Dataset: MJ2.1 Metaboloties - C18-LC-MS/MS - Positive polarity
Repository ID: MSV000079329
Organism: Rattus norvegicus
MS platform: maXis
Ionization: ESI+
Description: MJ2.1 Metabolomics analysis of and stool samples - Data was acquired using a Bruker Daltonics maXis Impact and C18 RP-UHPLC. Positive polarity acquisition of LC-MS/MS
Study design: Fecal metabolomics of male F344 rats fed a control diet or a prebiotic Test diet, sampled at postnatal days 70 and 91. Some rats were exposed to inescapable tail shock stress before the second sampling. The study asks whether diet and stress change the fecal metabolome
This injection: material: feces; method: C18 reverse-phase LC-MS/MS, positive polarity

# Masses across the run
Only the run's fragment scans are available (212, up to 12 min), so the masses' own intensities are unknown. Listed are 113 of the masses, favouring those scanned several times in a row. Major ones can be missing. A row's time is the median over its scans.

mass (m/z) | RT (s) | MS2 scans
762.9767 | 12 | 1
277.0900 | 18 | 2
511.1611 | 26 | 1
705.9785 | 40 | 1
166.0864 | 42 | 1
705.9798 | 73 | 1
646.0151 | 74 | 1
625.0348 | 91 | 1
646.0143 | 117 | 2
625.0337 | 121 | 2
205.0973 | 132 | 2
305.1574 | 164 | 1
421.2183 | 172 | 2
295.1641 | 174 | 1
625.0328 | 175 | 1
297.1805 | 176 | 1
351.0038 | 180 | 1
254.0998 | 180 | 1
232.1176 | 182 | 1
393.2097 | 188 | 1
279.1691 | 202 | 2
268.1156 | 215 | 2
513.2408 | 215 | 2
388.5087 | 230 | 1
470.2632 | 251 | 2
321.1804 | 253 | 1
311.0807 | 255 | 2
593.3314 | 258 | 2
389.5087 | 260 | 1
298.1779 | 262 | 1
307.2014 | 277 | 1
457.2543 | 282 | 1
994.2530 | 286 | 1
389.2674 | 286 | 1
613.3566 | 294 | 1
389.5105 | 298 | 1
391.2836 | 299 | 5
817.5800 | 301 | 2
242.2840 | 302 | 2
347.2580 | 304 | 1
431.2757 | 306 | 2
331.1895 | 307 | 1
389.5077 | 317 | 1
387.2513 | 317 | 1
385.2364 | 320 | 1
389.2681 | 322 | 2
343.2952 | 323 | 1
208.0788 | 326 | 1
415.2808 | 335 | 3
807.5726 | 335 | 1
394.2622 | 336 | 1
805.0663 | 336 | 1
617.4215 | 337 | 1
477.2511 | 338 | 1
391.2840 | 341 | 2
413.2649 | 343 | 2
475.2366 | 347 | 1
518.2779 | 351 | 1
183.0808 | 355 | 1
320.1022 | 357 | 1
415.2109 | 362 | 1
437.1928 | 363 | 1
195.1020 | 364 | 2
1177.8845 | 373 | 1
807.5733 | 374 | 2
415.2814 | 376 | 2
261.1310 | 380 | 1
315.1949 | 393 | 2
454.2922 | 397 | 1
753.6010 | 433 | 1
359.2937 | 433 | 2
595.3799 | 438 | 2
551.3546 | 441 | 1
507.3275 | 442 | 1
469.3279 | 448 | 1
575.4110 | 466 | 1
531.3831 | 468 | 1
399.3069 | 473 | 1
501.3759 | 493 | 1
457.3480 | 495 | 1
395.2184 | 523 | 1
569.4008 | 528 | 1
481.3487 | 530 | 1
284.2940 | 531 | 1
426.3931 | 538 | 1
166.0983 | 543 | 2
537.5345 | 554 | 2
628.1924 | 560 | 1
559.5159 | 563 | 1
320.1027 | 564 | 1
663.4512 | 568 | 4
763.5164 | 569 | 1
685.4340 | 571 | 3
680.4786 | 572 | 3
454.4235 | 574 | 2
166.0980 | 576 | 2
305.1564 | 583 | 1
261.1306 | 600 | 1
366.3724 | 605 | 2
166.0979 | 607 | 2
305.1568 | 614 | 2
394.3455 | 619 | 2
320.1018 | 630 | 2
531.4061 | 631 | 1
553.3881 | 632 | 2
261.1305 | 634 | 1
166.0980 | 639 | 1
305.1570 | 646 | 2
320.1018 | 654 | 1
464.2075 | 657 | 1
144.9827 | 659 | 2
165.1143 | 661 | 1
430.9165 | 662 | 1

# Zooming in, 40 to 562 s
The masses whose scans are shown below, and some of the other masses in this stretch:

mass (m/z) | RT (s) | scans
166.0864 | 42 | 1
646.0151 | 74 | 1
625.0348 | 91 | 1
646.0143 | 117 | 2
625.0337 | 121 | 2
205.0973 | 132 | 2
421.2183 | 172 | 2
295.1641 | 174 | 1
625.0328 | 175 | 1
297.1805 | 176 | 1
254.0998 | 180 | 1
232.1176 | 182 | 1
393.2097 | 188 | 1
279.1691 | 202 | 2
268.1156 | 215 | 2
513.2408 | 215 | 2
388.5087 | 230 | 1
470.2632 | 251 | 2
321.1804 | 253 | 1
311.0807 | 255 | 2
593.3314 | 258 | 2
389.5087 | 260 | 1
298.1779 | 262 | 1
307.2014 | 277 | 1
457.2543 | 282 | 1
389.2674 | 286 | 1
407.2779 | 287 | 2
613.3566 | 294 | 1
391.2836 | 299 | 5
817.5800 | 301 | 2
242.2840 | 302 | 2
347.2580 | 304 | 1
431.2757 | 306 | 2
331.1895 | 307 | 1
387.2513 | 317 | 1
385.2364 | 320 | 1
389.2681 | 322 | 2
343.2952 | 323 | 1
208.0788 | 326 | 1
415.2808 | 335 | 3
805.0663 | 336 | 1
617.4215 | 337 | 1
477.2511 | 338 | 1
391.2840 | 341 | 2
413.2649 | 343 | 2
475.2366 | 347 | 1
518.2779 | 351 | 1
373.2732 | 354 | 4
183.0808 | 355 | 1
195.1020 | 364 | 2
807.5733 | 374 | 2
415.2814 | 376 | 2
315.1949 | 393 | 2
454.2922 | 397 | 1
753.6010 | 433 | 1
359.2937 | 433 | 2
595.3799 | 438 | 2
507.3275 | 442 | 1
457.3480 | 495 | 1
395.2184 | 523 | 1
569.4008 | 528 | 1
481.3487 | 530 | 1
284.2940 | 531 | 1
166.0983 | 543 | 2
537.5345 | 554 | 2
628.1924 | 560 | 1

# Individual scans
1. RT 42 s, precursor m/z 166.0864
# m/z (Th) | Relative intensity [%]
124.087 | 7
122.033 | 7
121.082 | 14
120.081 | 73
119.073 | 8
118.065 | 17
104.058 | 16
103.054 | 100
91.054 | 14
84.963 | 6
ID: [M+H]+ of C9H11NO2, probably Phenylalanine, NC(Cc1ccccc1)C(=O)O. Estimated probability 0.81. Likely class: Carboxylic acids and derivatives. This scan alone may not settle the call.
Peaks:
91.054: C7H7+ benzyl/tropylium
103.054: C8H7+
118.065: C8H8N+
120.081: C8H10N+ phenylalanine immonium
Structure candidates for C9H11NO2 [M+H]+, most likely first:
Phenylalanine, NC(Cc1ccccc1)C(=O)O 0.81
not listed 0.19

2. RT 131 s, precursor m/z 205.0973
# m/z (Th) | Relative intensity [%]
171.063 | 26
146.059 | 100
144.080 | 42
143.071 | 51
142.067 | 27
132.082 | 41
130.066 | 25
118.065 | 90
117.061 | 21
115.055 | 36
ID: Neutral losses: C2H5NO2 to 130.066. Fragments with one fitting formula: 118.065 C8H8N+.

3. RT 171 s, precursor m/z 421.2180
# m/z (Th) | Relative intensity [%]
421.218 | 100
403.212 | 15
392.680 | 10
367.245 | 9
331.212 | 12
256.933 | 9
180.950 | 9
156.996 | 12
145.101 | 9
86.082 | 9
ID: Ion formula probably C21H34NaO7+. This scan alone may not settle the call.

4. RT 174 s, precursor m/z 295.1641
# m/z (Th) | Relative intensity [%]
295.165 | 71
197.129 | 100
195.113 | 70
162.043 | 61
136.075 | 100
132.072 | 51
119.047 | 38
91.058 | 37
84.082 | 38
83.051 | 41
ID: Ion formula probably C15H23N2O4+. This scan alone may not settle the call. Much of the strong signal is not assigned to this ion.

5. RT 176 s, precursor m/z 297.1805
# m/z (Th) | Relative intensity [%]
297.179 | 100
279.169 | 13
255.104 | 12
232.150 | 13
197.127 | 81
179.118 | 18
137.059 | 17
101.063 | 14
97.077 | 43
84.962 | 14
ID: Ion formula probably C15H25N2O4+. This scan alone may not settle the call.

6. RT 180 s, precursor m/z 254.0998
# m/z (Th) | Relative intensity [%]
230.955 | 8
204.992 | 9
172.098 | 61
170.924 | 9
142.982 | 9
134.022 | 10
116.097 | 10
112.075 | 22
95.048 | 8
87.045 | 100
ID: Ion formula probably C10H17NNaO5+. This ion alone may not settle the call. Estimated probability 0.81.
Peaks:
87.045: C4H7O2+
112.075: C6H10NO+
134.022: C5H5NNaO2+

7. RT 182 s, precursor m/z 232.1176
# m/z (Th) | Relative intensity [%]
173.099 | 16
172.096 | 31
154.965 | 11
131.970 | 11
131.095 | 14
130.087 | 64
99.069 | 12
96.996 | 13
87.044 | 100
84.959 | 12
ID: Ion formula probably C10H18NO5+. Estimated probability 0.88.
Peaks:
87.044: C4H7O2+
130.087: C6H12NO2+
172.096: C8H14NO3+
Structure candidates for C10H17NO5 [M+H]+, most likely first:
2-[acetyl(2-acetyloxyethyl)amino]ethyl acetate, CC(=O)OCCN(CCOC(C)=O)C(C)=O 0.39
not listed 0.61

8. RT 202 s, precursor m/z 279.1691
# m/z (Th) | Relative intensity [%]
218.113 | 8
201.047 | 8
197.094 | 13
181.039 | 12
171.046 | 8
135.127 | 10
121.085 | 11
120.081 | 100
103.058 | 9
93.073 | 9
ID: [M+H]+ of C15H22N2O3; a weak lead is H-Phe-Leu-OH, CC(C)CC(NC(=O)C(N)Cc1ccccc1)C(=O)O or something close to it. Estimated probability 0.56. Likely class: Carboxylic acids and derivatives.
Peaks:
120.081: C8H10N+

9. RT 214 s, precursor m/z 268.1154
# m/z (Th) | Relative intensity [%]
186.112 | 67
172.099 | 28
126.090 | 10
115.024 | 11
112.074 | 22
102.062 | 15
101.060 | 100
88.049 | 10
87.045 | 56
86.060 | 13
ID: Ion formula probably C11H19NNaO5+. This ion alone may not settle the call. Estimated probability 0.89.
Peaks:
86.060: C4H8NO+
87.045: C4H7O2+
101.060: C5H9O2+
126.090: C5H13NNaO+
186.112: C9H16NO3+

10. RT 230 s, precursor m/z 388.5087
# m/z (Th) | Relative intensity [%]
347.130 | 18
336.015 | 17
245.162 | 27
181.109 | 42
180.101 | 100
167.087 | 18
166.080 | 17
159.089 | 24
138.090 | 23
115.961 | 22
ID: Not annotated.

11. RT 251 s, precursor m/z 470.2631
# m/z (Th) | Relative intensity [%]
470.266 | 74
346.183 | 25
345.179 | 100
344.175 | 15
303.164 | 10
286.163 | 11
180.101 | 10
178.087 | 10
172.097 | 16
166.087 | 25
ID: Fragments with one fitting formula: 172.097 C8H14NO3+, 166.087 C9H12NO2+.

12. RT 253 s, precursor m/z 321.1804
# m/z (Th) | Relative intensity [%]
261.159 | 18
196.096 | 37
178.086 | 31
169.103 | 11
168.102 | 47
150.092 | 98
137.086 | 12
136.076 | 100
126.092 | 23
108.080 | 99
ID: C17H25N2O4+; most likely C17H24N2O4 as [M+H]+. No structure assigned. Estimated probability 0.86.
Peaks:
108.080: C7H10N+
136.076: C8H10NO+
150.092: C9H12NO+
168.102: C9H14NO2+
178.086: C10H12NO2+
261.159: C15H21N2O2+

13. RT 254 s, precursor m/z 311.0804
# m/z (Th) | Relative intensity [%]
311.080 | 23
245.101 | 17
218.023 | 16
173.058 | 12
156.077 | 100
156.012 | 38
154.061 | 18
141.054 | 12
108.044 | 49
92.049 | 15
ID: [M+H]+ of C12H14N4O4S, probably Sulfadimethoxine, COc1cc(NS(=O)(=O)c2ccc(N)cc2)nc(OC)n1. Estimated probability 0.77. Likely class: Benzene and substituted derivatives.
Peaks:
92.049: C6H6N+ (*c1ccc(N)cc1)
108.044: C6H6NO+
141.054: C7H9O3+
154.061: C6H8N3O2+ (*Nc1cc(OC)nc(OC)n1)
156.012: C6H6NO2S+ (*S(=O)(=O)c1ccc(N)cc1)
156.077: C6H10N3O2+ (*Nc1cc(OC)nc(OC)n1)
173.058: C9H7N3O+•
218.023: C6H8N3O4S+ (*S(=O)(=O)Nc1cc(OC)nc(OC)n1)
311.080: precursor
Structure candidates for C12H14N4O4S [M+H]+, most likely first:
Sulfadimethoxine, COc1cc(NS(=O)(=O)c2ccc(N)cc2)nc(OC)n1 0.77
sulphamoprine, COc1cc(OC)nc(NS(=O)(=O)c2ccc(N)cc2)n1 0.09
Sulfadoxine, COc1ncnc(NS(=O)(=O)c2ccc(N)cc2)c1OC 0.05
not listed 0.09

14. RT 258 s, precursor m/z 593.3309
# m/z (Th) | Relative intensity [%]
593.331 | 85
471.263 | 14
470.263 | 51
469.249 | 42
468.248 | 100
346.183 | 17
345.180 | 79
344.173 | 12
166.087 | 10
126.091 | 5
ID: [M+H]+ of C33H44N4O6; best candidate, uncertain: Urobilinogen, CCC1=C(C)C(Cc2[nH]c(Cc3[nH]c(CC4NC(=O)C(C)=C4CC)c(C)c3CCC(=O)O)c(CCC(=O)O)c2C)NC1=O. Estimated probability 0.58. Likely class: Tetrapyrroles and derivatives.
Peaks:
126.091: C7H12NO+
344.173: C19H24N2O4+•
345.180: C19H25N2O4+
468.248: C26H34N3O5+
470.263: C26H36N3O5+
471.263: C30H35N2O3+
593.331: precursor
Structure candidates for C33H44N4O6 [M+H]+, most likely first:
Urobilinogen, CCC1=C(C)C(Cc2[nH]c(Cc3[nH]c(CC4NC(=O)C(C)=C4CC)c(C)c3CCC(=O)O)c(CCC(=O)O)c2C)NC1=O 0.58
CCC=C(C)C(Cc1[nH]c(C=C2N=C(CC3NC(=O)C(C)=C3CC)C(C)=C2CCC(=O)O)c(CCC(=O)O)c1C)NC=O 0.04
CCC1=C(C)C(Cc2[nH]c(Cc3[nH]c(CC4NC(=O)C(CC)=C4C)c(C)c3CCC(=O)O)c(CCC(=O)O)c2C)NC1=O 0.04
not listed 0.34

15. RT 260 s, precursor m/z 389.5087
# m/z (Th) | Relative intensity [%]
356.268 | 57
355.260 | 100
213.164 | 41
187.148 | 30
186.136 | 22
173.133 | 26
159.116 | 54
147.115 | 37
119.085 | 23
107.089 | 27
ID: Fragments with one fitting formula: 173.133 C13H17+, 159.116 C12H15+.

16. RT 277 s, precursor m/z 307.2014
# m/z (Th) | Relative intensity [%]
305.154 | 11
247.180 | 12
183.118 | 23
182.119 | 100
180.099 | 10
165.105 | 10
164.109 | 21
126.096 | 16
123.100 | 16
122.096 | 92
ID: Ion formula probably C17H27N2O3+. This scan alone may not settle the call.

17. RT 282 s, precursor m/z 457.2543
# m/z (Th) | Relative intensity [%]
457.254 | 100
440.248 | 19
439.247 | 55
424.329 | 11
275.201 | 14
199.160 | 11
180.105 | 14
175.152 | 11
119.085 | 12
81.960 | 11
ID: Ion formula probably C25H38NaO6+.

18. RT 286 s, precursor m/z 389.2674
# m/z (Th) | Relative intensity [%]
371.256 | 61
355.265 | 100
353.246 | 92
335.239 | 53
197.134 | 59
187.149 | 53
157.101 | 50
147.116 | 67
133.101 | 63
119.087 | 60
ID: Composition C24H37O4+; not identified further. This scan alone may not settle the call.

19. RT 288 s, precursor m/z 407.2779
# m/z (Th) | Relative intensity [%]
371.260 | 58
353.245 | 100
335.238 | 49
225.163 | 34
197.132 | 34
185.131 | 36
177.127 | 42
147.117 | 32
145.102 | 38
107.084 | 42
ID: Composition C24H39O5+; not identified further.

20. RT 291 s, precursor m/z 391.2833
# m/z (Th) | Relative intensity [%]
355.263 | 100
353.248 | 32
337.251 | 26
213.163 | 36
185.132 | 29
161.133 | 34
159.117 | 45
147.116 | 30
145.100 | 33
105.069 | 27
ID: C24H39O4+; most likely C24H38O4 as [M+H]+. No structure assigned. Estimated probability 0.77. Likely class: Steroids and steroid derivatives.
Peaks:
105.069: C8H9+
147.116: C11H15+
159.117: C12H15+
161.133: C12H17+
185.132: C14H17+
213.163: C16H21+
355.263: C24H35O2+
Structure candidates, most likely first:
CC(CCC(=O)O)C1CCC2C3CC(=O)C4CC(O)CCC4(C)C3CCC12C as [M+H]+ 0.16
3beta,7beta-Dihydroxychol-5-en-24-oic Acid, CC(CCC(=O)O)C1CCC2C3C(O)C=C4CC(O)CCC4(C)C3CCC12C as [M+H]+ 0.06
Muricholic acid, CC(CCC(=O)O)C1CCC2C3C(O)C(O)C4CC(O)CCC4(C)C3CCC12C as [M+H-H2O]+ 0.04
12alpha-hydroxy-3-oxo-5beta-cholan-24-oate, CC(CCC(=O)O)C1CCC2C3CCC4CC(=O)CCC4(C)C3CC(O)C12C as [M+H]+ 0.04
not listed 0.70

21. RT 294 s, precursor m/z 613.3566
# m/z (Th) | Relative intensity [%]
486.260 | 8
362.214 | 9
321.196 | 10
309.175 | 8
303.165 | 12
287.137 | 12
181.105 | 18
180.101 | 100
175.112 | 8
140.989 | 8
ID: Ion formula probably C33H49N4O7+. This scan alone may not settle the call. Estimated probability 0.77.
Peaks:
175.112: C12H15O+
180.101: C10H14NO2+
287.137: C13H21NO6+•
321.196: C21H25N2O+
486.260: C26H36N3O6+

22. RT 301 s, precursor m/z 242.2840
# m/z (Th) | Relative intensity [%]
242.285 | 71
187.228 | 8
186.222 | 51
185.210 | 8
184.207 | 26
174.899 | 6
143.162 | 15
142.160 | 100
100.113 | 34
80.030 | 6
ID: Composition C16H36N+; not identified further. Estimated probability 0.97. Likely class: Organonitrogen compounds. This scan alone may not settle the call.
Peaks:
100.113: C6H14N+
142.160: C9H20N+
186.222: C12H28N+
242.285: precursor

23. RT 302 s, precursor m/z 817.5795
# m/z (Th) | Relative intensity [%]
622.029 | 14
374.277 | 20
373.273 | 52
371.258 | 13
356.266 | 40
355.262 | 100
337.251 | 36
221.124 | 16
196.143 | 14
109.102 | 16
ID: Composition C48H81O10+; not identified further.

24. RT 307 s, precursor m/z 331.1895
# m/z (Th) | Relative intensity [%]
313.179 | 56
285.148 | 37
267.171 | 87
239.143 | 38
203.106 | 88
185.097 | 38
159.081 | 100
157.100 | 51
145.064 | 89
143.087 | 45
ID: Likely 15-Hydroxy-7-oxodehydroabietic acid, CC(C)(O)c1ccc2c(c1)C(=O)CC1C(C)(C(=O)O)CCCC21C or a close isomer (C20H26O4, [M+H]+).

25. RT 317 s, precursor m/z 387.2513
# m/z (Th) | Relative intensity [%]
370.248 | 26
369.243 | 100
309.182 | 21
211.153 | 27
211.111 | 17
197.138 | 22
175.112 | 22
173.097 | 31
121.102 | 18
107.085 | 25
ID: Ion formula probably C24H35O4+.

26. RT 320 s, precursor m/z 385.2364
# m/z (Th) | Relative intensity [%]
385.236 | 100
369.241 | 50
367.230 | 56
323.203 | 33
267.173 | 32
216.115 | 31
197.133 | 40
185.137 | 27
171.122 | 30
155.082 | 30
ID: Ion formula probably C24H33O4+.

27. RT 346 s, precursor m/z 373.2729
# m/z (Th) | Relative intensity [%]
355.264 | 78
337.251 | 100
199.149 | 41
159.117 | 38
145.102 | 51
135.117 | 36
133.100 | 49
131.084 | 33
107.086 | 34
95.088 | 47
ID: Composition C24H37O3+; not identified further.

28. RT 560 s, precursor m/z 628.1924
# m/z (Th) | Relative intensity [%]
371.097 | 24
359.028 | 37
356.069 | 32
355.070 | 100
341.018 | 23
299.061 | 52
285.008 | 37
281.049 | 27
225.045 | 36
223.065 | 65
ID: Unknown.

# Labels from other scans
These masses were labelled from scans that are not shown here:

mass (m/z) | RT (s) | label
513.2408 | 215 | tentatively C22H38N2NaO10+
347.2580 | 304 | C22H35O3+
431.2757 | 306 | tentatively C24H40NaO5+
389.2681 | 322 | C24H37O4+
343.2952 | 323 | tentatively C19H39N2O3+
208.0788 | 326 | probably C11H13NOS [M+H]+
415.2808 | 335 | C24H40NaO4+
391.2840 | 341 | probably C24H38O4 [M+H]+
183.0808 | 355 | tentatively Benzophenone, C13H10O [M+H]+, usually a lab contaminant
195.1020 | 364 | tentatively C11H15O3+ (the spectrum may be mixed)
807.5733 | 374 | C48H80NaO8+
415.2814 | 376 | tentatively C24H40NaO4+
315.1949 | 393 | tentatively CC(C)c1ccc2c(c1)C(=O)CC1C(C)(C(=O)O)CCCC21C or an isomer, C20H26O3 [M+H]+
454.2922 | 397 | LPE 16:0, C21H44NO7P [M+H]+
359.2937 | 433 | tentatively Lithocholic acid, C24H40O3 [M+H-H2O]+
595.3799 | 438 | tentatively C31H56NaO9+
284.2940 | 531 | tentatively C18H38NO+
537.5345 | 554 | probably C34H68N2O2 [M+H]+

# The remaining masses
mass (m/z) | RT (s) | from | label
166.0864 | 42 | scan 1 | likely Phenylalanine, C9H11NO2 [M+H]+
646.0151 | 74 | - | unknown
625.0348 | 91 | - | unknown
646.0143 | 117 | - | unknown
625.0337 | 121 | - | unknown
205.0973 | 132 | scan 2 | unknown
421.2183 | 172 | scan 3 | tentatively C21H34NaO7+
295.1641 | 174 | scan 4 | tentatively C15H23N2O4+ (the spectrum may be mixed)
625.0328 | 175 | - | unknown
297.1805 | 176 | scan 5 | tentatively C15H25N2O4+
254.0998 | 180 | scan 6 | tentatively C10H17NNaO5+
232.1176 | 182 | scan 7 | tentatively C10H18NO5+
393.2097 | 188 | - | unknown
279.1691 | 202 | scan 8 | tentatively H-Phe-Leu-OH or an isomer, C15H22N2O3 [M+H]+
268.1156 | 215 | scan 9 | tentatively C11H19NNaO5+
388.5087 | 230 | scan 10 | unknown
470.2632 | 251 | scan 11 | unknown
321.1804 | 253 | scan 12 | probably C17H24N2O4 [M+H]+
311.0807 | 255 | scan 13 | likely Sulfadimethoxine, C12H14N4O4S [M+H]+, often an added standard
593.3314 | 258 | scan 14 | tentatively Urobilinogen, C33H44N4O6 [M+H]+
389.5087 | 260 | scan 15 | unknown
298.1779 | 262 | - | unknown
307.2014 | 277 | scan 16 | tentatively C17H27N2O3+
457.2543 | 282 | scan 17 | tentatively C25H38NaO6+
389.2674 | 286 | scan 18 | probably C24H37O4+
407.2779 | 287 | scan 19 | probably C24H39O5+
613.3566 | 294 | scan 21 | tentatively C33H49N4O7+
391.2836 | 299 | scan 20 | probably C24H38O4 [M+H]+
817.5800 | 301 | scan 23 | probably C48H81O10+
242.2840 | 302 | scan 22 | probably C16H36N+
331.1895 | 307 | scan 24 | likely 15-Hydroxy-7-oxodehydroabietic acid or an isomer, C20H26O4 [M+H]+
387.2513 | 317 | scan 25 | tentatively C24H35O4+
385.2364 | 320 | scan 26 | tentatively C24H33O4+
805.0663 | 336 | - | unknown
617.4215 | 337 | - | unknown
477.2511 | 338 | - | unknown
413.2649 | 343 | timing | probably [M+Na]+ of the molecule that gives 391.2840 (C24H38O4)
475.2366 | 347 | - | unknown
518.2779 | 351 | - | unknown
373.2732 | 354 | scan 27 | probably C24H37O3+
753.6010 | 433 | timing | probably [2M+H]+ of the molecule that gives 359.2937 (tentatively Lithocholic acid)
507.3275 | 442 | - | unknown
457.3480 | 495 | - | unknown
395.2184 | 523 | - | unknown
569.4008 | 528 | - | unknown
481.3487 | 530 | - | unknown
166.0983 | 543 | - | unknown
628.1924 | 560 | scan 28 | unknown

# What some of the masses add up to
- At 341 s, 2 masses probably come from one molecule, C24H38O4: 391.2840 [M+H]+ and 413.2649 [M+Na]+.
- At 433 s, 2 masses probably come from one molecule, tentatively Lithocholic acid (C24H40O3): 359.2937 [M+H-H2O]+ and 753.6010 [2M+H]+.